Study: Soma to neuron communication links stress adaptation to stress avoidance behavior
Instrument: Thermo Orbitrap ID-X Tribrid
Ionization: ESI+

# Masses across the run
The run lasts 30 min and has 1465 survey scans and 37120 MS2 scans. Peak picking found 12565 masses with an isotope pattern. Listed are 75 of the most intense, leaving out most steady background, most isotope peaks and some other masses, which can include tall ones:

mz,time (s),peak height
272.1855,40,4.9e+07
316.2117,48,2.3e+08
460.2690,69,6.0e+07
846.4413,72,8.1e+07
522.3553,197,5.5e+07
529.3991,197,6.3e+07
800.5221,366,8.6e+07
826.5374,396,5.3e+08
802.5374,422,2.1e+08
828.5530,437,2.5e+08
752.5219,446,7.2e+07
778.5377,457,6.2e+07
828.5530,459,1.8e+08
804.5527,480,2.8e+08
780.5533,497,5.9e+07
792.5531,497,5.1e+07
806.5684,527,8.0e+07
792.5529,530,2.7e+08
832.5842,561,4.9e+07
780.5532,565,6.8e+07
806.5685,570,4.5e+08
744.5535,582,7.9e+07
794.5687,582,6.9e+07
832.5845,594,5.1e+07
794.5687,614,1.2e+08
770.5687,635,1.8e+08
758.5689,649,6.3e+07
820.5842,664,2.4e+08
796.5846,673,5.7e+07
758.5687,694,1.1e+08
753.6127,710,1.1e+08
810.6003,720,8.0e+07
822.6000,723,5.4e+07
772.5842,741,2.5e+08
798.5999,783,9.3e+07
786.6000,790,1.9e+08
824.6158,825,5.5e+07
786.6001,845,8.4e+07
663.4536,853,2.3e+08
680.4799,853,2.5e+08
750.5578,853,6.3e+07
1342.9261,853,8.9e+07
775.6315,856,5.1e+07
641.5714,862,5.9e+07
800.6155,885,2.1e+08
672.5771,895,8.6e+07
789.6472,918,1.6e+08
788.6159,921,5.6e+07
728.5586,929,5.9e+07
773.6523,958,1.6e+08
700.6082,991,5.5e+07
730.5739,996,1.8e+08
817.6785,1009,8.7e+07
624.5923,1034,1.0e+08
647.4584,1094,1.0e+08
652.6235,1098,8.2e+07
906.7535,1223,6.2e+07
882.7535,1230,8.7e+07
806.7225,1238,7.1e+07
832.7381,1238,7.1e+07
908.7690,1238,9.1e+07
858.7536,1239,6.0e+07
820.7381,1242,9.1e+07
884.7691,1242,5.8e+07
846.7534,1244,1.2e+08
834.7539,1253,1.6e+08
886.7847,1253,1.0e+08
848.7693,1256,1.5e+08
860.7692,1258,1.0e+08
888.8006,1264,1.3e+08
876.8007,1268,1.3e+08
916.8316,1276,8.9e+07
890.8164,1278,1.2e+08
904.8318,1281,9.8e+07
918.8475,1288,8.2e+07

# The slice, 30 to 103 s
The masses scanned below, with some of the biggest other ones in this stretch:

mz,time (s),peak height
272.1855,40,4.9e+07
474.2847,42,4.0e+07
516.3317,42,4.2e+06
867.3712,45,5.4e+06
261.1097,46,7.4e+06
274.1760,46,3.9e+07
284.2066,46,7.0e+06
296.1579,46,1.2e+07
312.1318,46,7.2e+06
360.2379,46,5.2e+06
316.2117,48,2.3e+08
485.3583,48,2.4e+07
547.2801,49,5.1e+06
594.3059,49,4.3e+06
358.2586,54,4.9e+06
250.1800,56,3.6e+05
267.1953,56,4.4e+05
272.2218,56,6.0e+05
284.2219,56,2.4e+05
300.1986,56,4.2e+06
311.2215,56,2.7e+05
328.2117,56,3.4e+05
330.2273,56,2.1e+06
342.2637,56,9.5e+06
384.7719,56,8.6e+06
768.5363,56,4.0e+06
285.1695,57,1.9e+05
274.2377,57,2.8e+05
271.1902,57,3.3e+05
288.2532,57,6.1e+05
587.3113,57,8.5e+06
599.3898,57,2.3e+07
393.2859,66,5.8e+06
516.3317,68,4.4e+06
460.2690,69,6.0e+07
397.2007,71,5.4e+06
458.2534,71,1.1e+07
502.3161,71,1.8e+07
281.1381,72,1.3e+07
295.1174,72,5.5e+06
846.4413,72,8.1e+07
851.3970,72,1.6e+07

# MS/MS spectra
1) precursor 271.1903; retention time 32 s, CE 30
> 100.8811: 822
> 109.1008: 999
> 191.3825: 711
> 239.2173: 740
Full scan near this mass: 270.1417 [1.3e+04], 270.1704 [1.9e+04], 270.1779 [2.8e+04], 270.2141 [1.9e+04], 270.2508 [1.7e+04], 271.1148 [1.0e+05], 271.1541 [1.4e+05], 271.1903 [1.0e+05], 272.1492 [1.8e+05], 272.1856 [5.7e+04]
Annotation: Tentative composition C15H27O4+. Much of the strong signal is not assigned to this ion. The spectrum may be mixed.

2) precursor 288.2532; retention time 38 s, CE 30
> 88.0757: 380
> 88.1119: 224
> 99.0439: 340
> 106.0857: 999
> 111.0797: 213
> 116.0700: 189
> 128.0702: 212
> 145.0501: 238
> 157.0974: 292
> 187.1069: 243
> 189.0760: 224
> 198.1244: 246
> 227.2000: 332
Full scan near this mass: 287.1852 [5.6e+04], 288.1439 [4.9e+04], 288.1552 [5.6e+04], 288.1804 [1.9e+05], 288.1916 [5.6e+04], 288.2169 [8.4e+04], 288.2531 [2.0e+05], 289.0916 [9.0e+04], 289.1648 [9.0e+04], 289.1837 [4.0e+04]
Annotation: Tentatively Lauryl diethanolamide, CCCCCCCCCCCC(=O)N(CCO)CCO or a related isomer (C16H33NO3, [M+H]+). Confidence 0.65. The spectrum may be mixed.
Peak formulas, by exact mass:
227.2000 C14H27O2+ loss of C2H7NO
128.0702 C6H10NO2+
116.0700 C5H10NO2+
111.0797 C7H11O+
106.0857 C4H12NO2+
99.0439 C5H7O2+
88.1119 C5H14N+
88.0757 C4H10NO+
Ranked candidates for C16H33NO3 [M+H]+:
Lauryl diethanolamide, CCCCCCCCCCCC(=O)N(CCO)CCO, p=0.43
something else, p=0.57

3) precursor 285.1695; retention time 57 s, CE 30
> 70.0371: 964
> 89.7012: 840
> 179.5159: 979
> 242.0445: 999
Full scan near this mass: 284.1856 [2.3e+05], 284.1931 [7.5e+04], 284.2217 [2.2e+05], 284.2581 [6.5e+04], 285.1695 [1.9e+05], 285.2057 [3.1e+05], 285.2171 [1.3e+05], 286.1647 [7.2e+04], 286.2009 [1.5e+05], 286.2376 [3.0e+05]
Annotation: Tentative composition C15H25O5+. This scan alone may not settle the call. Much of the strong signal is not assigned to this ion. The spectrum may be mixed.

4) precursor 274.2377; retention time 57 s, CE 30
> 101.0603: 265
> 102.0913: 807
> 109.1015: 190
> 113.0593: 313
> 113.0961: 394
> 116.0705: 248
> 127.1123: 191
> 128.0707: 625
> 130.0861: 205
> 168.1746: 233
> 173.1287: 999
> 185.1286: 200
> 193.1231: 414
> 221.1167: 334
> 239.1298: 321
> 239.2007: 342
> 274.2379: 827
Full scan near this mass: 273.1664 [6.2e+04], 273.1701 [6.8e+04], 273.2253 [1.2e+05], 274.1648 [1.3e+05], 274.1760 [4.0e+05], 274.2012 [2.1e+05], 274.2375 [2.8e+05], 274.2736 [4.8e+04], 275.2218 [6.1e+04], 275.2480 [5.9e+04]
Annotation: Tentative composition C15H32NO3+. This scan alone may not settle the call. Confidence 0.72. The spectrum may be mixed.
Peak formulas, by exact mass:
274.2379 precursor
239.2007 C15H27O2+ loss of H2O + NH3
168.1746 C11H22N+
130.0861 C6H12NO2+
128.0707 C6H10NO2+
127.1123 C8H15O+
116.0705 C5H10NO2+
113.0961 C7H13O+
113.0593 C6H9O2+
109.1015 C8H13+
102.0913 C5H12NO+
101.0603 C5H9O2+

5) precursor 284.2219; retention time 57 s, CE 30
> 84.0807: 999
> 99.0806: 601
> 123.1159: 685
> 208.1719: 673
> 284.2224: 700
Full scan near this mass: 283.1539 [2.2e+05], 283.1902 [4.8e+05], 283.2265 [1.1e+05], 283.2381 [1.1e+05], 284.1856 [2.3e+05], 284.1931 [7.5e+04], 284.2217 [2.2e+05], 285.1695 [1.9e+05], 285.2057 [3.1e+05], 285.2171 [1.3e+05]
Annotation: The ion is C16H30NO3+. Confidence 0.93.
Peak formulas, by exact mass:
284.2224 precursor
123.1159 C9H15+
99.0806 C6H11O+
84.0807 C5H10N+

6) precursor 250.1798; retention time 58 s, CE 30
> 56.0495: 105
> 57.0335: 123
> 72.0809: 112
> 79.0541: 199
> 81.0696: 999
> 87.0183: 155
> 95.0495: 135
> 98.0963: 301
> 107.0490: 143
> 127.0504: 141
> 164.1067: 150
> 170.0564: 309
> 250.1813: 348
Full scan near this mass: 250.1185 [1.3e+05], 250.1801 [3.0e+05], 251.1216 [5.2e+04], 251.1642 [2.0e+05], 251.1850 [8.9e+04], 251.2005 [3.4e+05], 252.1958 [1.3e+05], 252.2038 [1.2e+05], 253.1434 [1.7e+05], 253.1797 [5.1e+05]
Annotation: Ion C15H24NO2+, likely [M+H]+ of C15H23NO2; structure open. Confidence 0.99. Likely class: Phenol ethers.
Peak formulas, by exact mass:
250.1813 precursor
164.1067 C10H14NO+ loss of C5H10O
107.0490 C7H7O+
98.0963 C6H12N+
95.0495 C6H7O+
81.0696 C6H9+
79.0541 C6H7+
72.0809 C4H10N+
57.0335 C3H5O+
56.0495 C3H6N+

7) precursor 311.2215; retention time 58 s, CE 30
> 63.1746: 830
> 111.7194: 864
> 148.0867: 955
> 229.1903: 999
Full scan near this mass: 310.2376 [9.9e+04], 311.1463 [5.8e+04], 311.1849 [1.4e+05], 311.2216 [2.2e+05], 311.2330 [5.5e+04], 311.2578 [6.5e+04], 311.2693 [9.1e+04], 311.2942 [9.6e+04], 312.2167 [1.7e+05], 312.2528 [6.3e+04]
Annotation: Tentative composition C18H31O4+. This scan alone may not settle the call. Much of the strong signal is not assigned to this ion. The spectrum may be mixed.

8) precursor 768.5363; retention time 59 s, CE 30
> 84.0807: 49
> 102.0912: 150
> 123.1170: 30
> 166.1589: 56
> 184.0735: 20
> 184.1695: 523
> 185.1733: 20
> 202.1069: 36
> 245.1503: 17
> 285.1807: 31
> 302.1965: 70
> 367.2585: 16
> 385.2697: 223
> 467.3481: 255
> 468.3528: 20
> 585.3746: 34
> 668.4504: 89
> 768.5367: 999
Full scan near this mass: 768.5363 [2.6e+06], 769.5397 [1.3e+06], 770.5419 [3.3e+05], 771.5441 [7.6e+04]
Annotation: Tentative composition C42H70N7O6+. This ion alone may not settle the call. Confidence 0.62.
Peak formulas, by exact mass:
768.5367 precursor
668.4504 C41H58N5O3+
585.3746 C31H49N6O5+
202.1069 C9H16NO4+
184.1695 C11H22NO+
166.1589 C11H20N+
123.1170 C9H15+
102.0912 C5H12NO+
84.0807 C5H10N+

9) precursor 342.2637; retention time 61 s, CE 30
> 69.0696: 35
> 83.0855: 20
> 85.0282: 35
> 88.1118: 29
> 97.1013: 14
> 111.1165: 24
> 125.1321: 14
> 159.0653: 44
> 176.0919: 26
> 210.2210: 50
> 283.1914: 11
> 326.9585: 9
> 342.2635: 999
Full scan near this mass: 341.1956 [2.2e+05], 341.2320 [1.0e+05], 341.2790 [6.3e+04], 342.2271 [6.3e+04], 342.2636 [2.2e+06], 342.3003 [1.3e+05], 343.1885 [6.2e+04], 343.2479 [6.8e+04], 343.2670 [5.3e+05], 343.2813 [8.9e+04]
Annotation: The ion is C19H36NO4+. Confidence 0.97.
Peak formulas, by exact mass:
342.2635 precursor
210.2210 C14H28N+
176.0919 C7H14NO4+
159.0653 C7H11O4+
125.1321 C9H17+
111.1165 C8H15+
97.1013 C7H13+
88.1118 C5H14N+
85.0282 C4H5O2+
83.0855 C6H11+
69.0696 C5H9+

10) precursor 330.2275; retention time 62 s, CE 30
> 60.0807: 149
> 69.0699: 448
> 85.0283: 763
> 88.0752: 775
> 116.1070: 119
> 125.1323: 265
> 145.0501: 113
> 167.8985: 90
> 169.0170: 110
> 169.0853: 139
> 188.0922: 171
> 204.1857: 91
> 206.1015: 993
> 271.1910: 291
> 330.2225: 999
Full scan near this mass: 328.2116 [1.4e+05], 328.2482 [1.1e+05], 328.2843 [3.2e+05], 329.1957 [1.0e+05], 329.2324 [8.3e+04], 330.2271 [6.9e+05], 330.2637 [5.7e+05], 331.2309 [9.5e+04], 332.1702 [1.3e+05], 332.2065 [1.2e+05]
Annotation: Fragments are those of a acylcarnitine. Mass fits CAR 10:1;O, C17H31NO5, as [M+H]+.
Peak formulas, by exact mass:
206.1015 C8H16NO5+
188.0922 C8H14NO4+
169.0853 C9H13O3+
145.0501 C6H9O4+
125.1323 C9H17+
116.1070 C6H14NO+
88.0752 C4H10NO+
85.0283 C4H5O2+
69.0699 C5H9+
60.0807 C3H10N+

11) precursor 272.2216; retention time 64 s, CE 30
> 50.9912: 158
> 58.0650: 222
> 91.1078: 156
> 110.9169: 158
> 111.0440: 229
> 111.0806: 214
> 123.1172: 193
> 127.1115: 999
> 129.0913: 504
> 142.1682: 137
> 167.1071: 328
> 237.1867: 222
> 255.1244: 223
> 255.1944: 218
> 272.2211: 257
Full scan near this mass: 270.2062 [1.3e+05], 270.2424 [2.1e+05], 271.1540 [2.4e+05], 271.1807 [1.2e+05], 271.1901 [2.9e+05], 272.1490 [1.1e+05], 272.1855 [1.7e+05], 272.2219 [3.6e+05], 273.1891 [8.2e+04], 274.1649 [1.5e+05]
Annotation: The ion is C15H30NO3+. Confidence 1.00.
Peak formulas, by exact mass:
272.2211 precursor
255.1944 C15H27O3+ loss of NH3
129.0913 C7H13O2+
127.1115 C8H15O+
123.1172 C9H15+
111.0806 C7H11O+
111.0440 C6H7O2+

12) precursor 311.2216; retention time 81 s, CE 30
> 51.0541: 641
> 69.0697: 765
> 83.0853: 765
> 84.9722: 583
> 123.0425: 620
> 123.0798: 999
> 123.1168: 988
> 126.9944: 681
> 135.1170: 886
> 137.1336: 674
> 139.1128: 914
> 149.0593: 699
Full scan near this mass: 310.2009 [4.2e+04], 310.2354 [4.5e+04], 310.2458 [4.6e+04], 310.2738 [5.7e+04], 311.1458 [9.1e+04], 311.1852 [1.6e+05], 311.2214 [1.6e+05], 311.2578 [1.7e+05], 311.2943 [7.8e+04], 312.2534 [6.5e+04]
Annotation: Tentative composition C18H31O4+. This scan alone may not settle the call. Confidence 0.84. The spectrum may be mixed.
Peak formulas, by exact mass:
149.0593 C9H9O2+
135.1170 C10H15+
123.1168 C9H15+
123.0798 C8H11O+
83.0853 C6H11+
69.0697 C5H9+

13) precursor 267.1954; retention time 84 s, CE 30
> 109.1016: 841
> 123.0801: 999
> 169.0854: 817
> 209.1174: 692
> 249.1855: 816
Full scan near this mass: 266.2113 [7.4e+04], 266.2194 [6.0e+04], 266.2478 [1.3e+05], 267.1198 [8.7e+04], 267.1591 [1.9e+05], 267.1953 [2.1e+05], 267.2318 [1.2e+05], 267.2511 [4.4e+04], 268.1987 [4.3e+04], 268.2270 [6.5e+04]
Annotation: The ion is C16H27O3+. Confidence 0.98.
Peak formulas, by exact mass:
209.1174 C12H17O3+ loss of C4H10
169.0854 C9H13O3+ loss of C7H14
123.0801 C8H11O+
109.1016 C8H13+

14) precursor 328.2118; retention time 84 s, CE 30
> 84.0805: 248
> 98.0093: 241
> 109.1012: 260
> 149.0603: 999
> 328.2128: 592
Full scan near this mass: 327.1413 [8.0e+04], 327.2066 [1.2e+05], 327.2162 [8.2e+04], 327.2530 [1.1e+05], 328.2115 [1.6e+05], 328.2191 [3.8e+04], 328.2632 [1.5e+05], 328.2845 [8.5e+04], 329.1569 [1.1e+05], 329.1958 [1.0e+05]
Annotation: Tentative composition C17H30NO5+. This scan alone may not settle the call. Confidence 0.83. The spectrum may be mixed.
Peak formulas, by exact mass:
328.2128 precursor
149.0603 C9H9O2+
109.1012 C8H13+
84.0805 C5H10N+

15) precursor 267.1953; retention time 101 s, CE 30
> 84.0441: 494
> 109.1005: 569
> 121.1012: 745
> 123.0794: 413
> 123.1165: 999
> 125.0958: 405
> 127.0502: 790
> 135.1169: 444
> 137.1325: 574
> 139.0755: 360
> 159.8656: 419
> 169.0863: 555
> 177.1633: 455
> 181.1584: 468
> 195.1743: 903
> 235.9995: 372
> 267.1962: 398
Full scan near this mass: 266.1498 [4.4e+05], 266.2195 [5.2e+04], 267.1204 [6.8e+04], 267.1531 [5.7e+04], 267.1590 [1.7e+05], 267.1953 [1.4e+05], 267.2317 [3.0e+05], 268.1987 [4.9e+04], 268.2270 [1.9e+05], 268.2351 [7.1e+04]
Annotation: Tentative composition C16H27O3+. Confidence 0.82. The spectrum may be mixed.
Peak formulas, by exact mass:
267.1962 precursor
195.1743 C13H23O+ loss of C3H4O2
181.1584 C12H21O+ loss of C4H6O2
177.1633 C13H21+ loss of C3H6O3
169.0863 C9H13O3+ loss of C7H14
139.0755 C8H11O2+
137.1325 C10H17+
135.1169 C10H15+
125.0958 C8H13O+
123.1165 C9H15+
123.0794 C8H11O+
121.1012 C9H13+
109.1005 C8H13+

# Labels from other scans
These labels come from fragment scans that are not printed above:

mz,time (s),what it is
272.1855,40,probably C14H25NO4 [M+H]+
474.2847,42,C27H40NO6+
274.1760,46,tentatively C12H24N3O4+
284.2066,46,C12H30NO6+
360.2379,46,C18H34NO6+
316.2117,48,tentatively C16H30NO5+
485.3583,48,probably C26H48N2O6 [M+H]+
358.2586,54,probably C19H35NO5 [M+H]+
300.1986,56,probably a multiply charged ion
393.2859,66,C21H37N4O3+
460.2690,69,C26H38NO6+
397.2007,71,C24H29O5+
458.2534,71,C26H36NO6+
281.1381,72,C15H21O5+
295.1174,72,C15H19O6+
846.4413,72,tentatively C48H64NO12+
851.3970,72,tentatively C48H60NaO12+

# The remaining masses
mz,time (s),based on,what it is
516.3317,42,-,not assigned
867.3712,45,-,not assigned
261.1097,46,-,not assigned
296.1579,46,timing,probably [M+Na]+ of the molecule that gives 274.1760 (tentatively C12H23N3O4)
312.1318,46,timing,probably [M+K]+ of the molecule that gives 274.1760 (tentatively C12H23N3O4)
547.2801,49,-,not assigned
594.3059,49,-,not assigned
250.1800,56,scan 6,probably C15H23NO2 [M+H]+
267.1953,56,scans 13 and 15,C16H27O3+
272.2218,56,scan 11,C15H30NO3+
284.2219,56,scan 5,C16H30NO3+
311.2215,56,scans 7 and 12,tentatively C18H31O4+ (the spectrum may be mixed)
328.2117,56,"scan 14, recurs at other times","tentatively C17H30NO5+ (the spectrum may be mixed) (perhaps background, or a peak's tail)"
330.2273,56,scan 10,"CAR 10:1;O, C17H31NO5 [M+H]+"
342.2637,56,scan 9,C19H36NO4+
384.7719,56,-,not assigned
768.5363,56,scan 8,tentatively C42H70N7O6+
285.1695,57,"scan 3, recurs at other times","tentatively C15H25O5+ (the spectrum may be mixed) (perhaps background, or a peak's tail)"
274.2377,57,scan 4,tentatively C15H32NO3+ (the spectrum may be mixed)
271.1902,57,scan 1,tentatively C15H27O4+ (the spectrum may be mixed)
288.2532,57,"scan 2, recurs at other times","tentatively Lauryl diethanolamide or an isomer, C16H33NO3 [M+H]+ (the spectrum may be mixed), usually a lab contaminant (perhaps background, or a peak's tail)"
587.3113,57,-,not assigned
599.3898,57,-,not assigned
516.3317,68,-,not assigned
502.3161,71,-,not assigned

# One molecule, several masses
- At 46 s, 3 masses probably come from one molecule, C12H23N3O4: 274.1760 [M+H]+, 296.1579 [M+Na]+ and 312.1318 [M+K]+.